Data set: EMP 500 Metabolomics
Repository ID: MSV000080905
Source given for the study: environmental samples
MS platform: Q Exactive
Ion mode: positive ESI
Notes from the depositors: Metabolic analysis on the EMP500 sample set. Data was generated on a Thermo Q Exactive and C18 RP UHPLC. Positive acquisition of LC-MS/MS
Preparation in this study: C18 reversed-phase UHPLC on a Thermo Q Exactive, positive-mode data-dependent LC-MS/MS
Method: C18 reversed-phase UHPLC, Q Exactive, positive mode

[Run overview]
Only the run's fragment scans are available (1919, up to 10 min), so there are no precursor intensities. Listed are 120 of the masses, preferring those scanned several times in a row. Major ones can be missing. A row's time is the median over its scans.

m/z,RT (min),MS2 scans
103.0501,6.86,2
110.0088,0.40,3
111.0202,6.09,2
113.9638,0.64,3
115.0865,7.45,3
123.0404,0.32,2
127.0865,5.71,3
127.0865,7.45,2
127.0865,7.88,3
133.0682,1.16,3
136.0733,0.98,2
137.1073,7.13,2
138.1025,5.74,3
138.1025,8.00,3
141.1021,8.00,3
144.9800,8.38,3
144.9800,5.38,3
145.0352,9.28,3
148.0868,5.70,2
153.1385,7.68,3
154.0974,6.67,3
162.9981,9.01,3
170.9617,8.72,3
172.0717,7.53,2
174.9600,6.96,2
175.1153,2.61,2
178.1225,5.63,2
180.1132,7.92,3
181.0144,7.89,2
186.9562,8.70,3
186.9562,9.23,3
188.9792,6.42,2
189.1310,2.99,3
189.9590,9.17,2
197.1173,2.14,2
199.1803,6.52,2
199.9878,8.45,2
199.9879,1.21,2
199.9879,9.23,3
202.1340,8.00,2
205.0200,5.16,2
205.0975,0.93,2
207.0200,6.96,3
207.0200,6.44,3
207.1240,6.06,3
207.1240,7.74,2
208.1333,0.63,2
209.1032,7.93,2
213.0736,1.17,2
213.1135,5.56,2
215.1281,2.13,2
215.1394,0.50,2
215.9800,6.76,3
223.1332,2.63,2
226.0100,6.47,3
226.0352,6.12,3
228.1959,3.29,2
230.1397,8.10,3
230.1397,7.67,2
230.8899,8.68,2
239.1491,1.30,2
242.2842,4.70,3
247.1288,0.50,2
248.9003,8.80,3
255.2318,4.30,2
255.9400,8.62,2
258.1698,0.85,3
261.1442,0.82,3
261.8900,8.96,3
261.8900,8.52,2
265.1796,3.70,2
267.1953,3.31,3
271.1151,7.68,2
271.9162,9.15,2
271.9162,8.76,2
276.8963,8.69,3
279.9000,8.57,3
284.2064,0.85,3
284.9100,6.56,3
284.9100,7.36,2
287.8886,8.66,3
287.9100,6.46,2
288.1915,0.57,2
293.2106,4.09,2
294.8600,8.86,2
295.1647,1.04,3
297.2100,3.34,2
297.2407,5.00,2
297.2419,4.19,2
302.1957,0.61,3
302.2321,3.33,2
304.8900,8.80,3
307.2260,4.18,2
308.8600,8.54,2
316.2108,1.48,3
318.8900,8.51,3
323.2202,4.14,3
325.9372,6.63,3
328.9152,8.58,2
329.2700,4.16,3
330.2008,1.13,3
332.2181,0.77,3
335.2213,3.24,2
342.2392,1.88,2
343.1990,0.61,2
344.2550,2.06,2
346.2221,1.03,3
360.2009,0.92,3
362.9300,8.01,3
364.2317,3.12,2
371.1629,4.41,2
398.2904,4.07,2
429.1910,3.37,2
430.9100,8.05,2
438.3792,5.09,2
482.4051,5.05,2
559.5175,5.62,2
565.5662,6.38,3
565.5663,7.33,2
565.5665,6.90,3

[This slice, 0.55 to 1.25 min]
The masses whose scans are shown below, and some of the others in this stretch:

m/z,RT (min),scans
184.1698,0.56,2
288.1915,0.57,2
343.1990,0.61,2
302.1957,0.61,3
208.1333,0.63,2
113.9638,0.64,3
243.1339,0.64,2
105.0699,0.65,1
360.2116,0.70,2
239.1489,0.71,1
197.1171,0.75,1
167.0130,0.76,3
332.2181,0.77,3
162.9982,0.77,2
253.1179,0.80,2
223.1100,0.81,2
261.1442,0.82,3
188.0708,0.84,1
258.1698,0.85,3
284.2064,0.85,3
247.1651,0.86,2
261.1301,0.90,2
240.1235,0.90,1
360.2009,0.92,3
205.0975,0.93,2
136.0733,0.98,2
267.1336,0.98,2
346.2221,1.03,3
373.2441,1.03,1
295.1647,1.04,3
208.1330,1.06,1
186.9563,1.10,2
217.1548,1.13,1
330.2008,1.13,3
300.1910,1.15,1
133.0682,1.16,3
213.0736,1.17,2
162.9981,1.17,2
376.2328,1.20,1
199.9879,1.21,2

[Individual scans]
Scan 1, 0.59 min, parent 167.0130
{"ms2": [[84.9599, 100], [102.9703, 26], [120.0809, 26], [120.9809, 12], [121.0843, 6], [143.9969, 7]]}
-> Likely calcium adduct ion: CaC5H7N2O2+.

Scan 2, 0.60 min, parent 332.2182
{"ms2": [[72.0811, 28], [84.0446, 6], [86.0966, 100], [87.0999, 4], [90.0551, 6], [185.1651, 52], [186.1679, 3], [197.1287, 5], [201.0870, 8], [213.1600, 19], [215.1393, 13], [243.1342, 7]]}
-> Tentatively Leu-Val-Thr, CC(C)CC(N)C(=O)NC(C(=O)NC(C(=O)O)C(C)O)C(C)C or a related isomer (C15H29N3O5, [M+H]+).
Peak formulas, by exact mass: 243.1342 = C11H19N2O4+ (C4H11NO lost); 215.1393 = C10H19N2O3+; 213.1600 = C11H21N2O2+; 201.0870 = C8H13N2O4+; 197.1287 = C10H17N2O2+; 185.1651 = C10H21N2O+; 90.0551 = C3H8NO2+; 86.0966 = C5H12N+; 84.0446 = C4H6NO+; 72.0811 = C4H10N+
Candidates for C15H29N3O5 [M+H]+, with the chance of each: Leu-Val-Thr, CC(C)CC(N)C(=O)NC(C(=O)NC(C(=O)O)C(C)O)C(C)C, p=0.09; Val-Leu-Thr, CC(C)CC(NC(=O)C(N)C(C)C)C(=O)NC(C(=O)O)C(C)O, p=0.05; Ile-Val-Thr, CCC(C)C(N)C(=O)NC(C(=O)NC(C(=O)O)C(C)O)C(C)C, p=0.04; something else, p=0.82

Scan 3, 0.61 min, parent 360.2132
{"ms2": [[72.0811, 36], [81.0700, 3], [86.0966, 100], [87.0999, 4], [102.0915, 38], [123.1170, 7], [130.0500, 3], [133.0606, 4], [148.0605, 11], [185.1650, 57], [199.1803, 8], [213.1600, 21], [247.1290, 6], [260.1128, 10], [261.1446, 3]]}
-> C16H30N3O6+; most likely C16H29N3O6 as [M+H]+. No structure assigned.
Peak formulas, by exact mass: 260.1128 = C11H18NO6+; 247.1290 = C10H19N2O5+; 213.1600 = C11H21N2O2+; 199.1803 = C11H23N2O+; 185.1650 = C10H21N2O+; 148.0605 = C5H10NO4+; 123.1170 = C9H15+; 102.0915 = C5H12NO+; 86.0966 = C5H12N+; 72.0811 = C4H10N+

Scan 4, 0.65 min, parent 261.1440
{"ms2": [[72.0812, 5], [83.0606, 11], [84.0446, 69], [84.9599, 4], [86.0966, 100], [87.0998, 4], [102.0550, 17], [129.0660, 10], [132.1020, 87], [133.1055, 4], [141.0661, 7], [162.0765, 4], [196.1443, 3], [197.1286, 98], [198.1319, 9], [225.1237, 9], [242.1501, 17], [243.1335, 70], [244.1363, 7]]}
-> C11H21N2O5+; most likely C11H20N2O5 as [M+H]+. No structure assigned. Class: Carboxylic acids and derivatives.
Peak formulas, by exact mass: 243.1335 = C11H19N2O4+ (H2O lost); 225.1237 = C11H17N2O3+ (2 H2O lost); 197.1286 = C10H17N2O2+ (CH2O2 + H2O lost); 141.0661 = C6H9N2O2+; 132.1020 = C6H14NO2+; 129.0660 = C5H9N2O2+; 102.0550 = C4H8NO2+; 86.0966 = C5H12N+; 84.0446 = C4H6NO+; 83.0606 = C4H7N2+; 72.0812 = C4H10N+
Candidates for C11H20N2O5 [M+H]+, with the chance of each: glutamylisoleucine, CCC(C)C(NC(=O)C(N)CCC(=O)O)C(=O)O, p=0.43; Glu-Leu, CC(C)CC(NC(=O)C(N)CCC(=O)O)C(=O)O, p=0.03; gamma-Glu-Ile, CCC(C)C(NC(=O)CCC(N)C(=O)O)C(=O)O, p=0.03; something else, p=0.51

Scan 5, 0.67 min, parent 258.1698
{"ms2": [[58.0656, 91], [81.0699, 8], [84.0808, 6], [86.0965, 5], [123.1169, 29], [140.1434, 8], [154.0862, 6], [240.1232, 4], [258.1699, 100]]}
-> C13H24NO4+; most likely C13H23NO4 as [M+H]+. No structure assigned.
Peak formulas, by exact mass: 258.1699 = precursor; 154.0862 = C8H12NO2+; 140.1434 = C9H18N+; 123.1169 = C9H15+; 86.0965 = C5H12N+; 84.0808 = C5H10N+; 81.0699 = C6H9+; 58.0656 = C3H8N+
Candidates for C13H23NO4 [M+H]+, with the chance of each: 4-oxo-4-(2,2,6,6-tetramethylpiperidin-4-yl)oxybutanoic acid, CC1(C)CC(OC(=O)CCC(=O)O)CC(C)(C)N1, p=0.39; COC(=O)CC(=O)OC1CC(C)(C)NC(C)(C)C1, p=0.07; something else, p=0.54

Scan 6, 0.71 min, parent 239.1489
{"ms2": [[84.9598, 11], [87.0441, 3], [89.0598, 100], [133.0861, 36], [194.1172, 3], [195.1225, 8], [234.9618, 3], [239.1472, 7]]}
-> Ion formula C10H23O6+; adduct and structure open. Possibly formed in the source.
Peak formulas, by exact mass: 239.1472 = precursor; 195.1225 = C8H19O5+ (C2H4O lost); 133.0861 = C6H13O3+; 89.0598 = C4H9O2+

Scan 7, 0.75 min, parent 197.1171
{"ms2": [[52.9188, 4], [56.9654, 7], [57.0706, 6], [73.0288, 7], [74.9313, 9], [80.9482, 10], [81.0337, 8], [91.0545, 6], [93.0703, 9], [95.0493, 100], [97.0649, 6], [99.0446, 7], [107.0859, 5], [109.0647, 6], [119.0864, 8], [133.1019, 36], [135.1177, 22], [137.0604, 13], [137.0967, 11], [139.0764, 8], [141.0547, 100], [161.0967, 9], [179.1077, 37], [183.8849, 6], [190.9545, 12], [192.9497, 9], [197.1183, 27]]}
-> Ion formula C11H17O3+; adduct and structure open.
Peak formulas, by exact mass: 197.1183 = precursor; 179.1077 = C11H15O2+ (H2O lost); 161.0967 = C11H13O+ (2 H2O lost); 141.0547 = C7H9O3+ (C4H8 lost); 139.0764 = C8H11O2+ (C3H6O lost); 137.0967 = C9H13O+ (C2H4O2 lost); 137.0604 = C8H9O2+ (C3H8O lost); 135.1177 = C10H15+ (CH2O3 lost); 133.1019 = C10H13+ (CH2O2 + H2O lost); 119.0864 = C9H11+ (C2H6O3 lost); 109.0647 = C7H9O+ (C4H8O2 lost); 107.0859 = C8H11+ (C3H6O3 lost); 99.0446 = C5H7O2+ (C6H10O lost); 97.0649 = C6H9O+; 95.0493 = C6H7O+; 93.0703 = C7H9+; 91.0545 = C7H7+; 81.0337 = C5H5O+; 73.0288 = C3H5O2+; 57.0706 = C4H9+

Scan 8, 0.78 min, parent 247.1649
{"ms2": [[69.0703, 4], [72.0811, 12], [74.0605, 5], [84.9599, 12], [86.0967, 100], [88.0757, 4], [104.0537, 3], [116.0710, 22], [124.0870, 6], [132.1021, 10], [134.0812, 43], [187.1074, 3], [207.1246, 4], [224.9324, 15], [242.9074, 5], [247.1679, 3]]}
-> C11H23N2O4+; most likely C11H22N2O4 as [M+H]+. No structure assigned.
Peak formulas, by exact mass: 247.1679 = precursor; 134.0812 = C5H12NO3+; 132.1021 = C6H14NO2+; 116.0710 = C5H10NO2+; 88.0757 = C4H10NO+; 86.0967 = C5H12N+; 74.0605 = C3H8NO+; 72.0811 = C4H10N+; 69.0703 = C5H9+
Candidates for C11H22N2O4 [M+H]+, with the chance of each: CCC(C)C(N)C(=O)NC(C(=O)OC)C(C)O (in silico), p=0.10; something else, p=0.90

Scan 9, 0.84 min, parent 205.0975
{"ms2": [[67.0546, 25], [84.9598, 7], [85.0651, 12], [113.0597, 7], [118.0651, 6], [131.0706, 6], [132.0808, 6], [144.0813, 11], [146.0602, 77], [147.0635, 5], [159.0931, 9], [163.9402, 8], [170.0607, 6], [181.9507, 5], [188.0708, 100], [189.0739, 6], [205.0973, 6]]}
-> Formula C11H12N2O2, ion [M+H]+. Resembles Tryptophan (NC(Cc1c[nH]c2ccccc12)C(=O)O) but not peak for peak; possibly an isomer. Could also be O=C(O)CNCc1c[nH]c2ccccc12.
Peak formulas, by exact mass: 205.0973 = precursor; 188.0708 = C11H10NO2+ (NH3 lost); 170.0607 = C11H8NO+ (H2O + NH3 lost); 146.0602 = C9H8NO+ (C2H5NO lost); 144.0813 = C10H10N+ (CH3NO2 lost); 132.0808 = C9H10N+ (C2H3NO2 lost); 118.0651 = C8H8N+ (C3H5NO2 lost)

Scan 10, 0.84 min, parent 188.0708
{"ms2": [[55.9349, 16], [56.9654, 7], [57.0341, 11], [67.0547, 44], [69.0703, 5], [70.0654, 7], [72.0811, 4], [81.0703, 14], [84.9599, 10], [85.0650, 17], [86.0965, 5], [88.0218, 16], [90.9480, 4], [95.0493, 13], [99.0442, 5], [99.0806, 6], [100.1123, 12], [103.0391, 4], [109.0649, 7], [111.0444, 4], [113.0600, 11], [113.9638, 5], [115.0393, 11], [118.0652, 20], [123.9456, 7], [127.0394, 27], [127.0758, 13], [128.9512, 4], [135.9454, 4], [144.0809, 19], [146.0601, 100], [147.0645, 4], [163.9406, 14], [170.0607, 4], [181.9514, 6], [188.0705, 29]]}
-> Ion formula C11H10NO2+; adduct and structure open. Possibly formed in the source.
Peak formulas, by exact mass: 188.0705 = precursor; 146.0601 = C9H8NO+ (C2H2O lost); 144.0809 = C10H10N+ (CO2 lost); 118.0652 = C8H8N+ (C3H2O2 lost); 111.0444 = C6H7O2+ (C5H3N lost); 99.0442 = C5H7O2+ (C6H3N lost); 95.0493 = C6H7O+ (C5H3NO lost); 67.0547 = C5H7+; 57.0341 = C3H5O+

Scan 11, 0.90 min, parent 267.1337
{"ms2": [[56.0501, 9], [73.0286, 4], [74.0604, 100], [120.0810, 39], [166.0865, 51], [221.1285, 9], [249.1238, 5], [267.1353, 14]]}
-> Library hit: H-Thr-Phe-OH; C13H18N2O4; [M+H]+; C(C)(O)C(N)C(=O)NC(Cc1ccccc1)C(=O)O.
Peak formulas, by exact mass: 267.1353 = precursor; 249.1238 = C13H17N2O3+ (H2O lost); 221.1285 = C12H17N2O2+ (CH2O2 lost); 166.0865 = C9H12NO2+; 120.0810 = C8H10N+ phenylalanine immonium; 74.0604 = C3H8NO+; 73.0286 = C3H5O2+; 56.0501 = C3H6N+

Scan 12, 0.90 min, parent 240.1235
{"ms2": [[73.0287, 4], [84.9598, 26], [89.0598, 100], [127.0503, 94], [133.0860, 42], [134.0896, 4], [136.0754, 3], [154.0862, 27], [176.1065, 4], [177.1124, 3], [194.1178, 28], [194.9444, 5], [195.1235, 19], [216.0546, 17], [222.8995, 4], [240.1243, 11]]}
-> Best ion formula, uncertain: C12H18NO4+.
Peak formulas, by exact mass: 240.1243 = precursor; 194.1178 = C11H16NO2+ (CH2O2 lost); 176.1065 = C11H14NO+ (CH2O2 + H2O lost); 154.0862 = C8H12NO2+ (C4H6O2 lost); 133.0860 = C6H13O3+; 89.0598 = C4H9O2+; 73.0287 = C3H5O2+

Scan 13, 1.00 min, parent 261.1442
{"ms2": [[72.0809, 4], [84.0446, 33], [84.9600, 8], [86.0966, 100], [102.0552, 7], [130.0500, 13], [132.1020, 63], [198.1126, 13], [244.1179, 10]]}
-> gamma-Glutamylleucine, C11H20N2O5, [M+H]+, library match (level 2). SMILES NC(CCC(=O)NC(CC(C)C)C(=O)O)C(=O)O Regioisomers cannot be ruled out by MS2.
Peak formulas, by exact mass: 244.1179 = C11H18NO5+ (NH3 lost); 198.1126 = C10H16NO3+ (CH5NO2 lost); 132.1020 = C6H14NO2+; 130.0500 = C5H8NO3+; 102.0552 = C4H8NO2+; 86.0966 = C5H12N+; 84.0446 = C4H6NO+

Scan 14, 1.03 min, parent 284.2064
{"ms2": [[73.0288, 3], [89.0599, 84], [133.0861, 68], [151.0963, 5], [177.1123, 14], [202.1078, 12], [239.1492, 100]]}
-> C12H30NO6+; most likely C12H26O6 as [M+NH4]+. No structure assigned.
Peak formulas, by exact mass: 239.1492 = C10H23O6+ (C2H7N lost); 151.0963 = C6H15O4+; 133.0861 = C6H13O3+; 89.0599 = C4H9O2+
Candidates for C12H26O6 [M+NH4]+, with the chance of each: 3,6,9,12,15-Pentaoxaheptadecan-1-ol, CCOCCOCCOCCOCCOCCO, p=0.54; something else, p=0.46

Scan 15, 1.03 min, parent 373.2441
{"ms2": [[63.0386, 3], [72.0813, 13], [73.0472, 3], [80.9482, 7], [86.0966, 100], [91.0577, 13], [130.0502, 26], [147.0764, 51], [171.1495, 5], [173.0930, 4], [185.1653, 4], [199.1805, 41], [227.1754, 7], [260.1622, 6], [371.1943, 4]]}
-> C17H33N4O5+; most likely C17H32N4O5 as [M+H]+. No structure assigned.
Peak formulas, by exact mass: 227.1754 = C12H23N2O2+; 199.1805 = C11H23N2O+; 171.1495 = C9H19N2O+; 147.0764 = C5H11N2O3+; 130.0502 = C5H8NO3+; 86.0966 = C5H12N+; 72.0813 = C4H10N+

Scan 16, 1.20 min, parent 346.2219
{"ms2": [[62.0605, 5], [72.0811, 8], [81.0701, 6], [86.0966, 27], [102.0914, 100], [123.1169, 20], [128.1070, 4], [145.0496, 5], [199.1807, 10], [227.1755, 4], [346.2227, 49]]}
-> C17H32NO6+; most likely C17H31NO6 as [M+H]+. No structure assigned.
Peak formulas, by exact mass: 346.2227 = precursor; 145.0496 = C6H9O4+; 128.1070 = C7H14NO+; 123.1169 = C9H15+; 102.0914 = C5H12NO+; 86.0966 = C5H12N+; 81.0701 = C6H9+; 72.0811 = C4H10N+; 62.0605 = C2H8NO+
Candidates for C17H31NO6 [M+H]+, with the chance of each: CC1(C)CC(OC(=O)CCC(=O)OCCO)CC(C)(C)N1CCO (in silico), p=0.16; CC1(C)CC(OCCOC(=O)CCC(=O)O)CC(C)(C)N1CCO (in silico), p=0.05; something else, p=0.79

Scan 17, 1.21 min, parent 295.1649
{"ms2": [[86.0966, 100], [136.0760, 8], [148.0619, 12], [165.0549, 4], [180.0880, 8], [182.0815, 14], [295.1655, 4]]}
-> Tentatively H-Leu-Tyr-OH, CC(C)CC(N)C(=O)NC(Cc1ccc(O)cc1)C(=O)O or a related isomer (C15H22N2O4, [M+H]+).
Peak formulas, by exact mass: 295.1655 = precursor; 182.0815 = C9H12NO3+; 136.0760 = C8H10NO+; 86.0966 = C5H12N+

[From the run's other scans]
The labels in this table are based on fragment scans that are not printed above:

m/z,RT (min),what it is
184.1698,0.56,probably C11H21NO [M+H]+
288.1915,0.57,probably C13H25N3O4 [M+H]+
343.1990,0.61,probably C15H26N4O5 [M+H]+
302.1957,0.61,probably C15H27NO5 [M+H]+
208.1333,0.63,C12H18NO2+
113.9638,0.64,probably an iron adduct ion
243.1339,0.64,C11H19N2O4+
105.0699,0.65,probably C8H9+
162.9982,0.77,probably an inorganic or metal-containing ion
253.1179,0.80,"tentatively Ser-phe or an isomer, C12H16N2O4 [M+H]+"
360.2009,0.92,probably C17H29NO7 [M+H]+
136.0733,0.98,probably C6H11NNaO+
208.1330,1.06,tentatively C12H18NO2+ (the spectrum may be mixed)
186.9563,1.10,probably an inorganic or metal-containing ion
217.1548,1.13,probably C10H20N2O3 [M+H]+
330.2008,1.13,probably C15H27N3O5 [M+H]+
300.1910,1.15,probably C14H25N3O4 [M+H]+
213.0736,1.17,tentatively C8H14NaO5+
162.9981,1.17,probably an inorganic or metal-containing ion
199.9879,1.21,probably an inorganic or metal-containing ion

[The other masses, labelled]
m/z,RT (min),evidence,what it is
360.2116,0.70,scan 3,probably C16H29N3O6 [M+H]+
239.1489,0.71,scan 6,C10H23O6+
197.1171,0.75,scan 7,C11H17O3+
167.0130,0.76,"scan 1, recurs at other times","probably a calcium adduct ion (perhaps background, or a peak's tail)"
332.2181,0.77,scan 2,"tentatively Leu-Val-Thr or an isomer, C15H29N3O5 [M+H]+"
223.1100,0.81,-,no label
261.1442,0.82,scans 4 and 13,"putatively gamma-Glutamylleucine or an isomer, C11H20N2O5 [M+H]+"
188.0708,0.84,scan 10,C11H10NO2+
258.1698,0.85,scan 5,probably C13H23NO4 [M+H]+
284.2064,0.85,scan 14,probably C12H26O6 [M+NH4]+
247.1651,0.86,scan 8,probably C11H22N2O4 [M+H]+
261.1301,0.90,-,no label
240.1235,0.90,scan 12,tentatively C12H18NO4+
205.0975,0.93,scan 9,"tentatively Tryptophan or an isomer, C11H12N2O2 [M+H]+"
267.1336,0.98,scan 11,"putatively H-Thr-Phe-OH, C13H18N2O4 [M+H]+"
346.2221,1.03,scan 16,probably C17H31NO6 [M+H]+
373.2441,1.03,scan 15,probably C17H32N4O5 [M+H]+
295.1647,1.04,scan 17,"tentatively H-Leu-Tyr-OH or an isomer, C15H22N2O4 [M+H]+"
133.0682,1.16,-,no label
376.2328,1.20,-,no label